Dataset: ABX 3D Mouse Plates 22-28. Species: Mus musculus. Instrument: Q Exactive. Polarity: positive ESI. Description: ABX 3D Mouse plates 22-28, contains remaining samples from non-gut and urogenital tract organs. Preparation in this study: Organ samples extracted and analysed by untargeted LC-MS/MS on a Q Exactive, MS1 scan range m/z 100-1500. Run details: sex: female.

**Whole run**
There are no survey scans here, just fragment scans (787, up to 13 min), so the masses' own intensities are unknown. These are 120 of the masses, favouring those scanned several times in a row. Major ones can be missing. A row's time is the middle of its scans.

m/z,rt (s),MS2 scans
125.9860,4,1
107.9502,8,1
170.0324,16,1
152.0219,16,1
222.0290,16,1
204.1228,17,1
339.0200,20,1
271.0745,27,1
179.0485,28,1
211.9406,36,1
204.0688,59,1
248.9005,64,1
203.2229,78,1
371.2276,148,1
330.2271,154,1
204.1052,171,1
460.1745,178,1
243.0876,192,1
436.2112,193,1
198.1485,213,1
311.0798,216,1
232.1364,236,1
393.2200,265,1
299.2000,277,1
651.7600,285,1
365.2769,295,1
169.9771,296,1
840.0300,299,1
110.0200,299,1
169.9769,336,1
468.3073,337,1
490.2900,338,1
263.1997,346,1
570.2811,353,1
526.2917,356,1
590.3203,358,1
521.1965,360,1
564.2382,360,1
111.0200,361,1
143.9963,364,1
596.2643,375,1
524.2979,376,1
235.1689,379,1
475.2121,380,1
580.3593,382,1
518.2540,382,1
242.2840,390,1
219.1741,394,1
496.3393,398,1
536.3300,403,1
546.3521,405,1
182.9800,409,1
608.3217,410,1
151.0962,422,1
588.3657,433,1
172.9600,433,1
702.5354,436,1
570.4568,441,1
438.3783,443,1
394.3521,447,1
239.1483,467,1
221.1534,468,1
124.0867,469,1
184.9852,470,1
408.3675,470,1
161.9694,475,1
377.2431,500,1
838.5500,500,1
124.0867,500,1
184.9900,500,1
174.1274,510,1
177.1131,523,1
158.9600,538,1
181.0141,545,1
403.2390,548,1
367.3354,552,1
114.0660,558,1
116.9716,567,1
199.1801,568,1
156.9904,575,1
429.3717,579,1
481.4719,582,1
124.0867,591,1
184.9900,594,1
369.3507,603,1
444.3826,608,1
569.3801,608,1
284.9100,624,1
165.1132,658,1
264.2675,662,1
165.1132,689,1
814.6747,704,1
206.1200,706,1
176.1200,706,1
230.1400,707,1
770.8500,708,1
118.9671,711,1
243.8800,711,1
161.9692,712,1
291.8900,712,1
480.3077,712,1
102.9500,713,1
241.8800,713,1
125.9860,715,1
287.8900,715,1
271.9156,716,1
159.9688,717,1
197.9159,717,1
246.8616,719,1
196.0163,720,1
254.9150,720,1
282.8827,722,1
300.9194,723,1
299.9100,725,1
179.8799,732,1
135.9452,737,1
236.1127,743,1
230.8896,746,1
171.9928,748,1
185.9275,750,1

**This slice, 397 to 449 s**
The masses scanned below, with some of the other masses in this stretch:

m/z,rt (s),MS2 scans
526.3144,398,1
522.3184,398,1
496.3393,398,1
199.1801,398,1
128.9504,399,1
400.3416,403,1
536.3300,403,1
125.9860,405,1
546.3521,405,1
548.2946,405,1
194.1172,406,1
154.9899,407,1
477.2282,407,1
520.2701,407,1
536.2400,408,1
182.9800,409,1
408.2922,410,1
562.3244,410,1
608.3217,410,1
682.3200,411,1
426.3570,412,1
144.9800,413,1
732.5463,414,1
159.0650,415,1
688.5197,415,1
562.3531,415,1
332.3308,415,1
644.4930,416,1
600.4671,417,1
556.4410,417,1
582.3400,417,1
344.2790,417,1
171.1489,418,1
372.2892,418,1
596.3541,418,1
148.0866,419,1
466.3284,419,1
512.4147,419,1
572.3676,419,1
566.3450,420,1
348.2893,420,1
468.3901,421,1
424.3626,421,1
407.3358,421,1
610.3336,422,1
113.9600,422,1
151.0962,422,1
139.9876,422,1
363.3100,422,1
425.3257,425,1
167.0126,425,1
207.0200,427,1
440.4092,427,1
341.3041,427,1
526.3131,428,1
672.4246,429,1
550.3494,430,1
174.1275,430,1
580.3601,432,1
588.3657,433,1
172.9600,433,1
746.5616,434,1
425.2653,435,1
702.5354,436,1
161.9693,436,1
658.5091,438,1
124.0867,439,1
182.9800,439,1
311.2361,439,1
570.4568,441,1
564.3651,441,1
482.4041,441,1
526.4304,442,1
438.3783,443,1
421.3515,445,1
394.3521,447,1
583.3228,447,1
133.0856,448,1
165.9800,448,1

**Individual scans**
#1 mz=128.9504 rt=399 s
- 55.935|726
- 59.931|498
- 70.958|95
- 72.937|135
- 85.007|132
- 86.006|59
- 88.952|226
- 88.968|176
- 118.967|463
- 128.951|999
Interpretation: Reads as inorganic or metal-containing ion. Estimated probability 0.80.

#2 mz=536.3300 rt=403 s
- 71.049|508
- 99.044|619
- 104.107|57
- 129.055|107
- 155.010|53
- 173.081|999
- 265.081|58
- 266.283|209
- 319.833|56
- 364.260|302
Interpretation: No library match. Candidate ion formulas, none certain: C24H52NNaO8P+, score 0.21. Fragments with one fitting formula: 129.055 C6H9O3+, 104.107 C5H14NO+, 99.044 C5H7O2+, 71.049 C4H7O+.

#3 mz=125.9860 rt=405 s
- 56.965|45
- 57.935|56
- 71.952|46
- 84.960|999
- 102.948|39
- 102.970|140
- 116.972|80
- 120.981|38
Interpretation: Reads as inorganic or metal-containing ion. Estimated probability 0.80.

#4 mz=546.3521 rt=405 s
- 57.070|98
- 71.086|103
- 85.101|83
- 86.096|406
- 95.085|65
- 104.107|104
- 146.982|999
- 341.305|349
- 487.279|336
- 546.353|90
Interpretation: Ion C26H54NNaO7P+, likely [M+Na]+ of C26H54NO7P; structure open. Estimated probability 1.00. Likely class: Glycerophospholipids.
Assigned peaks:
546.353: precursor
487.279: C23H45NaO7P+ (loss of C3H9N)
341.305: C21H41O3+
146.982: C2H5NaO4P+
104.107: C5H14NO+
95.085: C7H11+
86.096: C5H12N+
85.101: C6H13+
71.086: C5H11+
57.070: C4H9+

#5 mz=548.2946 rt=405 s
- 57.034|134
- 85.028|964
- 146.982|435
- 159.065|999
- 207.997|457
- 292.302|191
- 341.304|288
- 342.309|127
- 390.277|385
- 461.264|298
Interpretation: Likely the lipid LPS 18:0 (C24H48NO9P, [M+Na]+). Estimated probability 0.85.
Assigned peaks:
461.264: C21H43NaO7P+ (loss of C3H5NO2)
390.277: C20H41NO4P+
341.304: C21H41O3+
207.997: C3H8NNaO6P+
159.065: C7H11O4+
146.982: C2H5NaO4P+
85.028: C4H5O2+
57.034: C3H5O+

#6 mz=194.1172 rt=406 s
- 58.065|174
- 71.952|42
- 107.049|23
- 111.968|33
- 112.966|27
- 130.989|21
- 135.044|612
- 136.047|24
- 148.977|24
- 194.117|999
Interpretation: Ion formula C11H16NO2+; adduct and structure open. This scan alone may not settle the call. Estimated probability 0.98.
Assigned peaks:
194.117: precursor
135.044: C8H7O2+ (loss of C3H9N)
58.065: C3H8N+
Ranked candidates for C11H16NO2 [M]+:
(4-carboxyphenyl)methyl-trimethylazanium, C[N+](C)(C)Cc1ccc(C(=O)O)cc1 34%
something else 66%

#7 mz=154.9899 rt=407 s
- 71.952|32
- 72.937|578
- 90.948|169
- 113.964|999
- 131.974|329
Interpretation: Reads as inorganic or metal-containing ion. Estimated probability 0.80.

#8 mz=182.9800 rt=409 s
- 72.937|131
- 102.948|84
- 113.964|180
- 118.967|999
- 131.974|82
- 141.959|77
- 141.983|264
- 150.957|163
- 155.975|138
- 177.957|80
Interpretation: Reads as inorganic or metal-containing ion. Estimated probability 0.80.

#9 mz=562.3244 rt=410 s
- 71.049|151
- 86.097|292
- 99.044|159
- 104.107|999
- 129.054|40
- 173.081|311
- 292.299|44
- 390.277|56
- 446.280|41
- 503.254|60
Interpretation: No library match. No confident formula. Fragments with one fitting formula: 104.107 C5H14NO+, 99.044 C5H7O2+, 86.097 C5H12N+, 71.049 C4H7O+. Commonly read as 104.107 (choline), 86.097 (leucine or isoleucine immonium), though other structures fit.

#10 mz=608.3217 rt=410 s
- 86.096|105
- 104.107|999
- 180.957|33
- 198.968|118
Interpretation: Ion formula probably C28H51NO11P+. This scan alone may not settle the call. Estimated probability 0.72.
Assigned peaks:
104.107: C5H14NO+
86.096: C5H12N+
Ranked candidates for C28H50NO11P [M+H]+:
2-(prostaglandin G2)-glycero-3-phosphocholine, CCCCCC(C=CC1C2CC(OO2)C1CC=CCCCC(=O)OC(CO)COP(=O)([O-])OCC[N+](C)(C)C)OO 23%
CCCCCC(O)C=CC1C(O)CC(O)C1CC=CCC(=O)OCC(COP(=O)([O-])OCC[N+](C)(C)C)OC(C)=O 5%
CCCCCC(O)C=CC1C(O)CC(O)C1CC=CCC(=O)OC(COC(C)=O)COP(=O)([O-])OCC[N+](C)(C)C 3%
something else 69%

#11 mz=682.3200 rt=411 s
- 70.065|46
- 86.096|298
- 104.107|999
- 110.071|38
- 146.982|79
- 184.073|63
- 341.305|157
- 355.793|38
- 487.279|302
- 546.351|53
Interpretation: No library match. No confident formula. Fragments with one fitting formula: 104.107 C5H14NO+, 86.096 C5H12N+. Commonly read as 104.107 (choline), though other structures fit.

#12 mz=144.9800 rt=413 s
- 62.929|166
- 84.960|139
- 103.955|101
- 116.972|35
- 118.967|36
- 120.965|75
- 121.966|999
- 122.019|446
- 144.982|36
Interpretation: Reads as inorganic or metal-containing ion. Estimated probability 0.80.

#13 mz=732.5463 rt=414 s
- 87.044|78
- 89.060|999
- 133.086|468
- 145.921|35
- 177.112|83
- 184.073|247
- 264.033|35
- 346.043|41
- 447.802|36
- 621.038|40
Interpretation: Tentatively CCCCCCCCCCCCOCCOCCOCCOCCOCCOCCOCCOCCOCCOCCOCCOCCO or a related isomer (C36H74O13, [M+NH4]+). Estimated probability 0.59.
Assigned peaks:
177.112: C8H17O4+
133.086: C6H13O3+
89.060: C4H9O2+
87.044: C4H7O2+

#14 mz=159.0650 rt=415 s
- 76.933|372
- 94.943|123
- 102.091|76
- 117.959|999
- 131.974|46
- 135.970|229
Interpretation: Reads as inorganic or metal-containing ion. Estimated probability 0.80.

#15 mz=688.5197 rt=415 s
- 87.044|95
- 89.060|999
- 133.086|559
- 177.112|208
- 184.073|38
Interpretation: Ion C34H74NO12+, likely [M+NH4]+ of C34H70O12; structure open. Estimated probability 0.87. Likely class: Organooxygen compounds.
Assigned peaks:
177.112: C8H17O4+
133.086: C6H13O3+
89.060: C4H9O2+
87.044: C4H7O2+
Ranked candidates for C34H70O12 [M+NH4]+:
CCCCCCCCCCCCOCCOCCOCCOCCOCCOCCOCCOCCOCCOCCOCCO 36%
CCCCCCCCCCC(C)OCCOCCOCCOCCOCCOCCOCCOCCOCCOCCOCCO (in silico) 4%
something else 60%

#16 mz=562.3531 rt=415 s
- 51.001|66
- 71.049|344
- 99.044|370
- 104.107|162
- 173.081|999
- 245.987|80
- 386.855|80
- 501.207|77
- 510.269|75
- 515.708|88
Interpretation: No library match. Candidate ion formulas, none certain: C35H48NO5+, score 0.17. Fragments with one fitting formula: 104.107 C5H14NO+, 99.044 C5H7O2+, 71.049 C4H7O+. Commonly read as 104.107 (choline), though other structures fit.

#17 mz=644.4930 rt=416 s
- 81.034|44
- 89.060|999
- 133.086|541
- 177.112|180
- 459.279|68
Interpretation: Ion C32H70NO11+, likely [M+NH4]+ of C32H66O11; structure open. Estimated probability 0.89.
Assigned peaks:
459.279: C20H43O11+
177.112: C8H17O4+
133.086: C6H13O3+
89.060: C4H9O2+
81.034: C5H5O+
Ranked candidates for C32H66O11 [M+NH4]+:
CCCCCCCCCCCCOCCOCCOCCOCCOCCOCCOCCOCCOCCOCCO 37%
CC(C)CC(C)CC(CC(C)C)OCCOCCOCCOCCOCCOCCOCCOCCOCCOCCO 6%
CCCCCCCCCCC(C)OCCOCCOCCOCCOCCOCCOCCOCCOCCOCCO (in silico) 4%
something else 53%

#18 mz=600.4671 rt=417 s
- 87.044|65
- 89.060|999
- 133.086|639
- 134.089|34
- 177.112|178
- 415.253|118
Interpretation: Likely Polidocanol, CCCCCCCCCCCCOCCOCCOCCOCCOCCOCCOCCOCCOCCO or a close isomer (C30H62O10, [M+NH4]+). Estimated probability 0.86. Likely class: Organooxygen compounds.
Assigned peaks:
415.253: C18H39O10+
177.112: C8H17O4+
133.086: C6H13O3+
89.060: C4H9O2+
87.044: C4H7O2+

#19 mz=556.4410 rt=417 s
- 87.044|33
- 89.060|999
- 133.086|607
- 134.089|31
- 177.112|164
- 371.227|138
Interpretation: Likely Octaethylene glycol monododecyl ether, CCCCCCCCCCCCOCCOCCOCCOCCOCCOCCOCCOCCO or a close isomer (C28H58O9, [M+NH4]+). Estimated probability 0.74.
Assigned peaks:
371.227: C16H35O9+
177.112: C8H17O4+
133.086: C6H13O3+
89.060: C4H9O2+

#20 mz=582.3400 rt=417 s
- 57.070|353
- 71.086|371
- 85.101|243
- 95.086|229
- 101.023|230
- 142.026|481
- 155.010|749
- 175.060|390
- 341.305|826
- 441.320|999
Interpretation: Tentatively the lipid PE 22:1;O2 (C27H52NO10P, [M+H]+). Estimated probability 0.89.
Assigned peaks:
441.320: C25H45O6+
341.305: C21H41O3+
175.060: C7H11O5+
155.010: C3H8O5P+
142.026: C2H9NO4P+
101.023: C4H5O3+
95.086: C7H11+
85.101: C6H13+
71.086: C5H11+
57.070: C4H9+

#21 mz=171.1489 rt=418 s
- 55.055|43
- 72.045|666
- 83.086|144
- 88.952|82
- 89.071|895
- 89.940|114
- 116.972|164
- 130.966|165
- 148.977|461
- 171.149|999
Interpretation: Tentatively 3-Cyclohexyl-1,1-dimethylurea, CN(C)C(=O)NC1CCCCC1 (C9H18N2O, [M+H]+). Estimated probability 0.58.
Assigned peaks:
171.149: precursor
89.071: C3H9N2O+ (loss of C6H10)
83.086: C6H11+ (loss of C3H8N2O)
72.045: C3H6NO+ (loss of C6H13N)
55.055: C4H7+
Ranked candidates for C9H18N2O [M+H]+:
3-Cyclohexyl-1,1-dimethylurea, CN(C)C(=O)NC1CCCCC1 58%
something else 42%

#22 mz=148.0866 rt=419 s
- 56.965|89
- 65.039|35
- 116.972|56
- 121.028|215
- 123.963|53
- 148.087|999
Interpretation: Ion formula C8H10N3+; adduct and structure open. This scan alone may not settle the call.

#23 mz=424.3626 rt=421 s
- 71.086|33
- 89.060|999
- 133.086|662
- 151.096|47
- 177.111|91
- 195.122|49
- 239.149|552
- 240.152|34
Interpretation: Likely Laureth-5, CCCCCCCCCCCCOCCOCCOCCOCCOCCO or a close isomer (C22H46O6, [M+NH4]+). Estimated probability 0.78.
Assigned peaks:
239.149: C10H23O6+
195.122: C8H19O5+
151.096: C6H15O4+
Ranked candidates for C22H46O6 [M+NH4]+:
Laureth-5, CCCCCCCCCCCCOCCOCCOCCOCCOCCO 49%
CCCCCCCCCCC(C)OCCOCCOCCOCCOCCO 17%
CCCCCCCCCC(CC)OCCOCCOCCOCCOCCO 9%
CCCCCCCC(CCCC)OCCOCCOCCOCCOCCO 4%
something else 21%

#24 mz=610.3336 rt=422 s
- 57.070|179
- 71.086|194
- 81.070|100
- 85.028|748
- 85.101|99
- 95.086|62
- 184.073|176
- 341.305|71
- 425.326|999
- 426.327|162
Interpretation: Tentatively the lipid PS 22:1;O (C28H52NO11P, [M+H]+). Estimated probability 0.85.
Assigned peaks:
425.326: C25H45O5+
341.305: C21H41O3+
184.073: C5H15NO4P+
95.086: C7H11+
85.101: C6H13+
85.028: C4H5O2+
81.070: C6H9+
71.086: C5H11+
57.070: C4H9+

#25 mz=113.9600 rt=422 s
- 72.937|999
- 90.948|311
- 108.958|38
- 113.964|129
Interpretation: Reads as inorganic or metal-containing ion. Estimated probability 0.80.

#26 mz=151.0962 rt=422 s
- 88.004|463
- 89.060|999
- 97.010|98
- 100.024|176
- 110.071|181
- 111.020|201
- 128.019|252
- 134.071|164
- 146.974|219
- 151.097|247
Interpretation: [M+H]+ of C6H14O4, probably Triethylene glycol, OCCOCCOCCO.

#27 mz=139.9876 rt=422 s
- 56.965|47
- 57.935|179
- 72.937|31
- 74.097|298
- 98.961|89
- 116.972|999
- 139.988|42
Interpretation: Reads as inorganic or metal-containing ion. This scan alone may not settle the call. Estimated probability 0.78.

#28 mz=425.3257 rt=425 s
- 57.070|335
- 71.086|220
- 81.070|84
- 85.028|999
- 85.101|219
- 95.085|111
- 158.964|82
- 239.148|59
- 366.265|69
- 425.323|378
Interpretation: Ion formula probably C25H45O5+. Estimated probability 0.64.
Assigned peaks:
425.323: precursor
95.085: C7H11+
85.101: C6H13+
85.028: C4H5O2+
81.070: C6H9+
71.086: C5H11+
57.070: C4H9+

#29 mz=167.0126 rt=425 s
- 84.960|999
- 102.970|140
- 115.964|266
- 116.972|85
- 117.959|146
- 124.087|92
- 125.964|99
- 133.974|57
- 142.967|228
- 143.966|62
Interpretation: Reads as inorganic or metal-containing ion. Estimated probability 0.80.

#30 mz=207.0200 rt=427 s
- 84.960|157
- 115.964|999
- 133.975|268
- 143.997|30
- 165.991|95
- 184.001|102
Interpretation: Reads as inorganic or metal-containing ion. Estimated probability 0.80.

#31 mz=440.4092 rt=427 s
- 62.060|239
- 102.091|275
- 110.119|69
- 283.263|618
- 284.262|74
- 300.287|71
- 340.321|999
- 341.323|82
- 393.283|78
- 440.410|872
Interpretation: Ion C27H54NO3+, likely [M+H]+ of C27H53NO3; structure open. Estimated probability 0.95.
Assigned peaks:
440.410: precursor
340.321: C21H42NO2+
283.263: C18H35O2+
102.091: C5H12NO+
62.060: C2H8NO+
Ranked candidates for C27H53NO3 [M+H]+:
CCCCCCCCCCCCCCCC(=O)OCCN1C(C)(C)CC(O)CC1(C)C (in silico) 20%
something else 80%

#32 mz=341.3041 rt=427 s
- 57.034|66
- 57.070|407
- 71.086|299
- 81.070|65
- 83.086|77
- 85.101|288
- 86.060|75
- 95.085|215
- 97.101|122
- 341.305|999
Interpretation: Ion formula C21H41O3+; adduct and structure open. Estimated probability 1.00.
Assigned peaks:
341.305: precursor
97.101: C7H13+
95.085: C7H11+
85.101: C6H13+
83.086: C6H11+
81.070: C6H9+
71.086: C5H11+
57.070: C4H9+
57.034: C3H5O+

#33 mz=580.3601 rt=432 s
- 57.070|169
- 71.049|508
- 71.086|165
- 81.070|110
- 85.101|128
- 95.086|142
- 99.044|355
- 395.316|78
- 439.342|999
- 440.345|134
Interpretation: Ion formula C28H55NO9P+; adduct and structure open. Estimated probability 1.00. Likely class: Glycerophospholipids.
Assigned peaks:
439.342: C26H47O5+
395.316: C24H43O4+
99.044: C5H7O2+
95.086: C7H11+
85.101: C6H13+
81.070: C6H9+
71.086: C5H11+
71.049: C4H7O+
57.070: C4H9+

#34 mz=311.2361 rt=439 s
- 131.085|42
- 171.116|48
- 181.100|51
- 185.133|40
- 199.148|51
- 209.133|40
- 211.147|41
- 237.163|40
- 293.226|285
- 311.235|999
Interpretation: Ion formula C22H31O+; adduct and structure open. Estimated probability 0.98.
Assigned peaks:
311.235: precursor
293.226: C22H29+ (loss of H2O)
237.163: C18H21+ (loss of C4H10O)
211.147: C16H19+
209.133: C16H17+
199.148: C15H19+
185.133: C14H17+
181.100: C14H13+
171.116: C13H15+
131.085: C10H11+

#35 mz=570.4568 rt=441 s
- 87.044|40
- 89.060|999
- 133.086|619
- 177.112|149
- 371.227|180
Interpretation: Ion C29H64NO9+, likely [M+NH4]+ of C29H60O9; structure open. Estimated probability 0.96.
Assigned peaks:
371.227: C16H35O9+
177.112: C8H17O4+
133.086: C6H13O3+
89.060: C4H9O2+
87.044: C4H7O2+
Ranked candidates for C29H60O9 [M+NH4]+:
CCCCCCCCCCCC(C)OCCOCCOCCOCCOCCOCCOCCOCCO 26%
CCCCCCCCCCCCCOCCOCCOCCOCCOCCOCCOCCOCCO 14%
CCCCCCCCCCC(CC)OCCOCCOCCOCCOCCOCCOCCOCCO (in silico) 4%
CCCCCCC(CCCCCC)OCCOCCOCCOCCOCCOCCOCCOCCO (in silico) 3%
something else 53%

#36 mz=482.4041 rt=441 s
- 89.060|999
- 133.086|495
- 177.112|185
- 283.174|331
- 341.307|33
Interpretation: Ion C25H56NO7+, likely [M+NH4]+ of C25H52O7; structure open. Estimated probability 0.92.
Assigned peaks:
283.174: C12H27O7+
Ranked candidates for C25H52O7 [M+NH4]+:
CCCCCCCCCCCCCOCCOCCOCCOCCOCCOCCO 28%
CCCCCCCCCCCC(C)OCCOCCOCCOCCOCCOCCO (in silico) 6%
something else 66%

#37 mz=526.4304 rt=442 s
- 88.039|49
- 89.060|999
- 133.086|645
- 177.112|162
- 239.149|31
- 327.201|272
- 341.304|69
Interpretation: Ion C27H60NO8+, likely [M+NH4]+ of C27H56O8; structure open. Estimated probability 0.98.
Assigned peaks:
327.201: C14H31O8+
Ranked candidates for C27H56O8 [M+NH4]+:
CCCCCCCCCCCCCOCCOCCOCCOCCOCCOCCOCCO 19%
CCCCCCCCCCCC(C)OCCOCCOCCOCCOCCOCCOCCO (in silico) 10%
something else 71%

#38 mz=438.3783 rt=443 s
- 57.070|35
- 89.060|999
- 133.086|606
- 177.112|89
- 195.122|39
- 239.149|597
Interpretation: Ion C23H52NO6+, likely [M+NH4]+ of C23H48O6; structure open. Estimated probability 0.90.
Assigned peaks:
239.149: C10H23O6+
Ranked candidates for C23H48O6 [M+NH4]+:
2-[2-[2-[2-(2-tridecoxyethoxy)ethoxy]ethoxy]ethoxy]ethanol, CCCCCCCCCCCCCOCCOCCOCCOCCOCCO 13%
CCCCCCCCCCCC(C)OCCOCCOCCOCCOCCO (in silico) 8%
CCCCCCCC(CCCCC)OCCOCCOCCOCCOCCO 3%
something else 76%

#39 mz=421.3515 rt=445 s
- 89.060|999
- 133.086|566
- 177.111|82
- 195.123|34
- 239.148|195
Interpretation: Elutes with scan 38, and together they fit one molecule, C23H48O6, as [M+NH4]+ there and [M+H]+ here. The ion is then C23H49O6+.
Assigned peaks:
239.148: C10H23O6+
Ranked candidates for C23H48O6 [M+H]+:
2-[2-[2-[2-(2-tridecoxyethoxy)ethoxy]ethoxy]ethoxy]ethanol, CCCCCCCCCCCCCOCCOCCOCCOCCOCCO 16%
CCCCCCCCCCCC(C)OCCOCCOCCOCCOCCO (in silico) 8%
something else 76%

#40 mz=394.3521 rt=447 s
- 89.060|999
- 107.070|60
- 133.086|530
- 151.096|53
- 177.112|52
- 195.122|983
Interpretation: Ion C21H48NO5+, likely [M+NH4]+ of C21H44O5; structure open. Estimated probability 0.98.
Assigned peaks:
195.122: C8H19O5+
151.096: C6H15O4+
107.070: C4H11O3+
Ranked candidates for C21H44O5 [M+NH4]+:
2-[2-[2-(2-tridecoxyethoxy)ethoxy]ethoxy]ethanol, CCCCCCCCCCCCCOCCOCCOCCOCCO 13%
2-[2-[2-(2-tridecan-7-yloxyethoxy)ethoxy]ethoxy]ethanol, CCCCCCC(CCCCCC)OCCOCCOCCOCCO 6%
CCCCCCCCCCCC(C)OCCOCCOCCOCCO (in silico) 4%
something else 77%

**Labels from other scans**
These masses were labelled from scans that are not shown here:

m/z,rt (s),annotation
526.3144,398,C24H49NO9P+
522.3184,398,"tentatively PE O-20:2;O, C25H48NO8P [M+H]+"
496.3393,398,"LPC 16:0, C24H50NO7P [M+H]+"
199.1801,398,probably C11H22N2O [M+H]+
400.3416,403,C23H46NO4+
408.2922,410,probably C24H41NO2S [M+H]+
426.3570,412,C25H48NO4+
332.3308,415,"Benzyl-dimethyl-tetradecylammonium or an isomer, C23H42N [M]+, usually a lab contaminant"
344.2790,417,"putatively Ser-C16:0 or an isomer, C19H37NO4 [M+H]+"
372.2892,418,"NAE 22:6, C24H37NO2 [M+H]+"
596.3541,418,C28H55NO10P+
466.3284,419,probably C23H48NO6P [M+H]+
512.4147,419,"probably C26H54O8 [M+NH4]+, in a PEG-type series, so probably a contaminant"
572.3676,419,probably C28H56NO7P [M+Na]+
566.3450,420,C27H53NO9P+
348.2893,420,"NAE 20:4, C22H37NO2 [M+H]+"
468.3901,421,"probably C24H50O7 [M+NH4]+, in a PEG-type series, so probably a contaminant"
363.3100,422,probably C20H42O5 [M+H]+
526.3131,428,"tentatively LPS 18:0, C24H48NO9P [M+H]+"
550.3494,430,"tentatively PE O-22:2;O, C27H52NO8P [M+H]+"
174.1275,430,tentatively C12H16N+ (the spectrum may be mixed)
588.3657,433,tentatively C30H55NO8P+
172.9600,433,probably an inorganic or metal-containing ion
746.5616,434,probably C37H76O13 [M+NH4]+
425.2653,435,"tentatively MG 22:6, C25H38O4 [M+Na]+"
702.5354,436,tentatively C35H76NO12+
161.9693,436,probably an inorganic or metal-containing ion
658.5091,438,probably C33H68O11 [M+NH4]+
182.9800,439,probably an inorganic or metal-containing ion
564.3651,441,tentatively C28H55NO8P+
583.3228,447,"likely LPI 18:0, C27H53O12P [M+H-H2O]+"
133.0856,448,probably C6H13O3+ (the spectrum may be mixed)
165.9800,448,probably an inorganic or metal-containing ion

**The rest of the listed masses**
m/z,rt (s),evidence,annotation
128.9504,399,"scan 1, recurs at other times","probably an inorganic or metal-containing ion (perhaps background, or a peak's tail)"
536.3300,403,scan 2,unassigned
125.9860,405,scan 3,probably an inorganic or metal-containing ion
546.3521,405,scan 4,probably C26H54NO7P [M+Na]+
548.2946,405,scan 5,"likely LPS 18:0, C24H48NO9P [M+Na]+"
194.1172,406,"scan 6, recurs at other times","probably C11H16NO2+ (perhaps background, or a peak's tail)"
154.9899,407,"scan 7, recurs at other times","probably an inorganic or metal-containing ion (perhaps background, or a peak's tail)"
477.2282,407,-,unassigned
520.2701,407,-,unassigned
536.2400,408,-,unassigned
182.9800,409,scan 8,probably an inorganic or metal-containing ion
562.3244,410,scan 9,unassigned
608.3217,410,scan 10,tentatively C28H51NO11P+
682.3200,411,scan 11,unassigned
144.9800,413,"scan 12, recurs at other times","probably an inorganic or metal-containing ion (perhaps background, or a peak's tail)"
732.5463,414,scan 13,"tentatively CCCCCCCCCCCCOCCOCCOCCOCCOCCOCCOCCOCCOCCOCCOCCOCCO or an isomer, C36H74O13 [M+NH4]+, usually a lab contaminant"
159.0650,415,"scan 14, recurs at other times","probably an inorganic or metal-containing ion (perhaps background, or a peak's tail)"
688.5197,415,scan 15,"probably C34H70O12 [M+NH4]+, in a PEG-type series, so probably a contaminant"
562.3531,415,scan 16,unassigned
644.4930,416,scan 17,"probably C32H66O11 [M+NH4]+, in a PEG-type series, so probably a contaminant"
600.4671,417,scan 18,"likely Polidocanol or an isomer, C30H62O10 [M+NH4]+, usually a lab contaminant"
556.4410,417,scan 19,"likely Octaethylene glycol monododecyl ether or an isomer, C28H58O9 [M+NH4]+, usually a lab contaminant"
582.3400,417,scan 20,"tentatively PE 22:1;O2, C27H52NO10P [M+H]+"
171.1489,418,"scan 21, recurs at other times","tentatively 3-Cyclohexyl-1,1-dimethylurea, C9H18N2O [M+H]+ (perhaps background, or a peak's tail)"
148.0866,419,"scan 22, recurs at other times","probably C8H10N3+ (perhaps background, or a peak's tail)"
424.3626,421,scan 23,"likely Laureth-5 or an isomer, C22H46O6 [M+NH4]+, usually a lab contaminant"
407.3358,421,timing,"probably [M+H]+ of the molecule that gives 424.3626 (likely Laureth-5 or an isomer), usually a lab contaminant"
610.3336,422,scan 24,"tentatively PS 22:1;O, C28H52NO11P [M+H]+"
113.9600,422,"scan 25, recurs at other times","probably an inorganic or metal-containing ion (perhaps background, or a peak's tail)"
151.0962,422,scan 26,"likely Triethylene glycol, C6H14O4 [M+H]+, usually a lab contaminant"
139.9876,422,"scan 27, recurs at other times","probably an inorganic or metal-containing ion (perhaps background, or a peak's tail)"
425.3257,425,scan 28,tentatively C25H45O5+
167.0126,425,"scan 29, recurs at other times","probably an inorganic or metal-containing ion (perhaps background, or a peak's tail)"
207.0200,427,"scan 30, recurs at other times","probably an inorganic or metal-containing ion (perhaps background, or a peak's tail)"
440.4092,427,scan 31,probably C27H53NO3 [M+H]+
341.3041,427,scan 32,C21H41O3+
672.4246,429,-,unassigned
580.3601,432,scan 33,C28H55NO9P+
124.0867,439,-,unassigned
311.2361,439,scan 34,C22H31O+
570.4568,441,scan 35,"probably C29H60O9 [M+NH4]+, in a PEG-type series, so probably a contaminant"
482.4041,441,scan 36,"probably C25H52O7 [M+NH4]+, in a PEG-type series, so probably a contaminant"
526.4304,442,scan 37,"probably C27H56O8 [M+NH4]+, in a PEG-type series, so probably a contaminant"
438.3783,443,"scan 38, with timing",probably [M+NH4]+ of the molecule that gives 421.3515 (C23H48O6)
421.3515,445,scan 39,probably C23H48O6 [M+H]+
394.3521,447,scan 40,"probably C21H44O5 [M+NH4]+, in a PEG-type series, so probably a contaminant"

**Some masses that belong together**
- At 421 s, 2 masses probably come from one molecule, likely Laureth-5 or an isomer (C22H46O6), usually a lab contaminant: 424.3626 [M+NH4]+ and 407.3358 [M+H]+.
- At 445 s, 2 masses probably come from one molecule, C23H48O6: 421.3515 [M+H]+ and 438.3783 [M+NH4]+.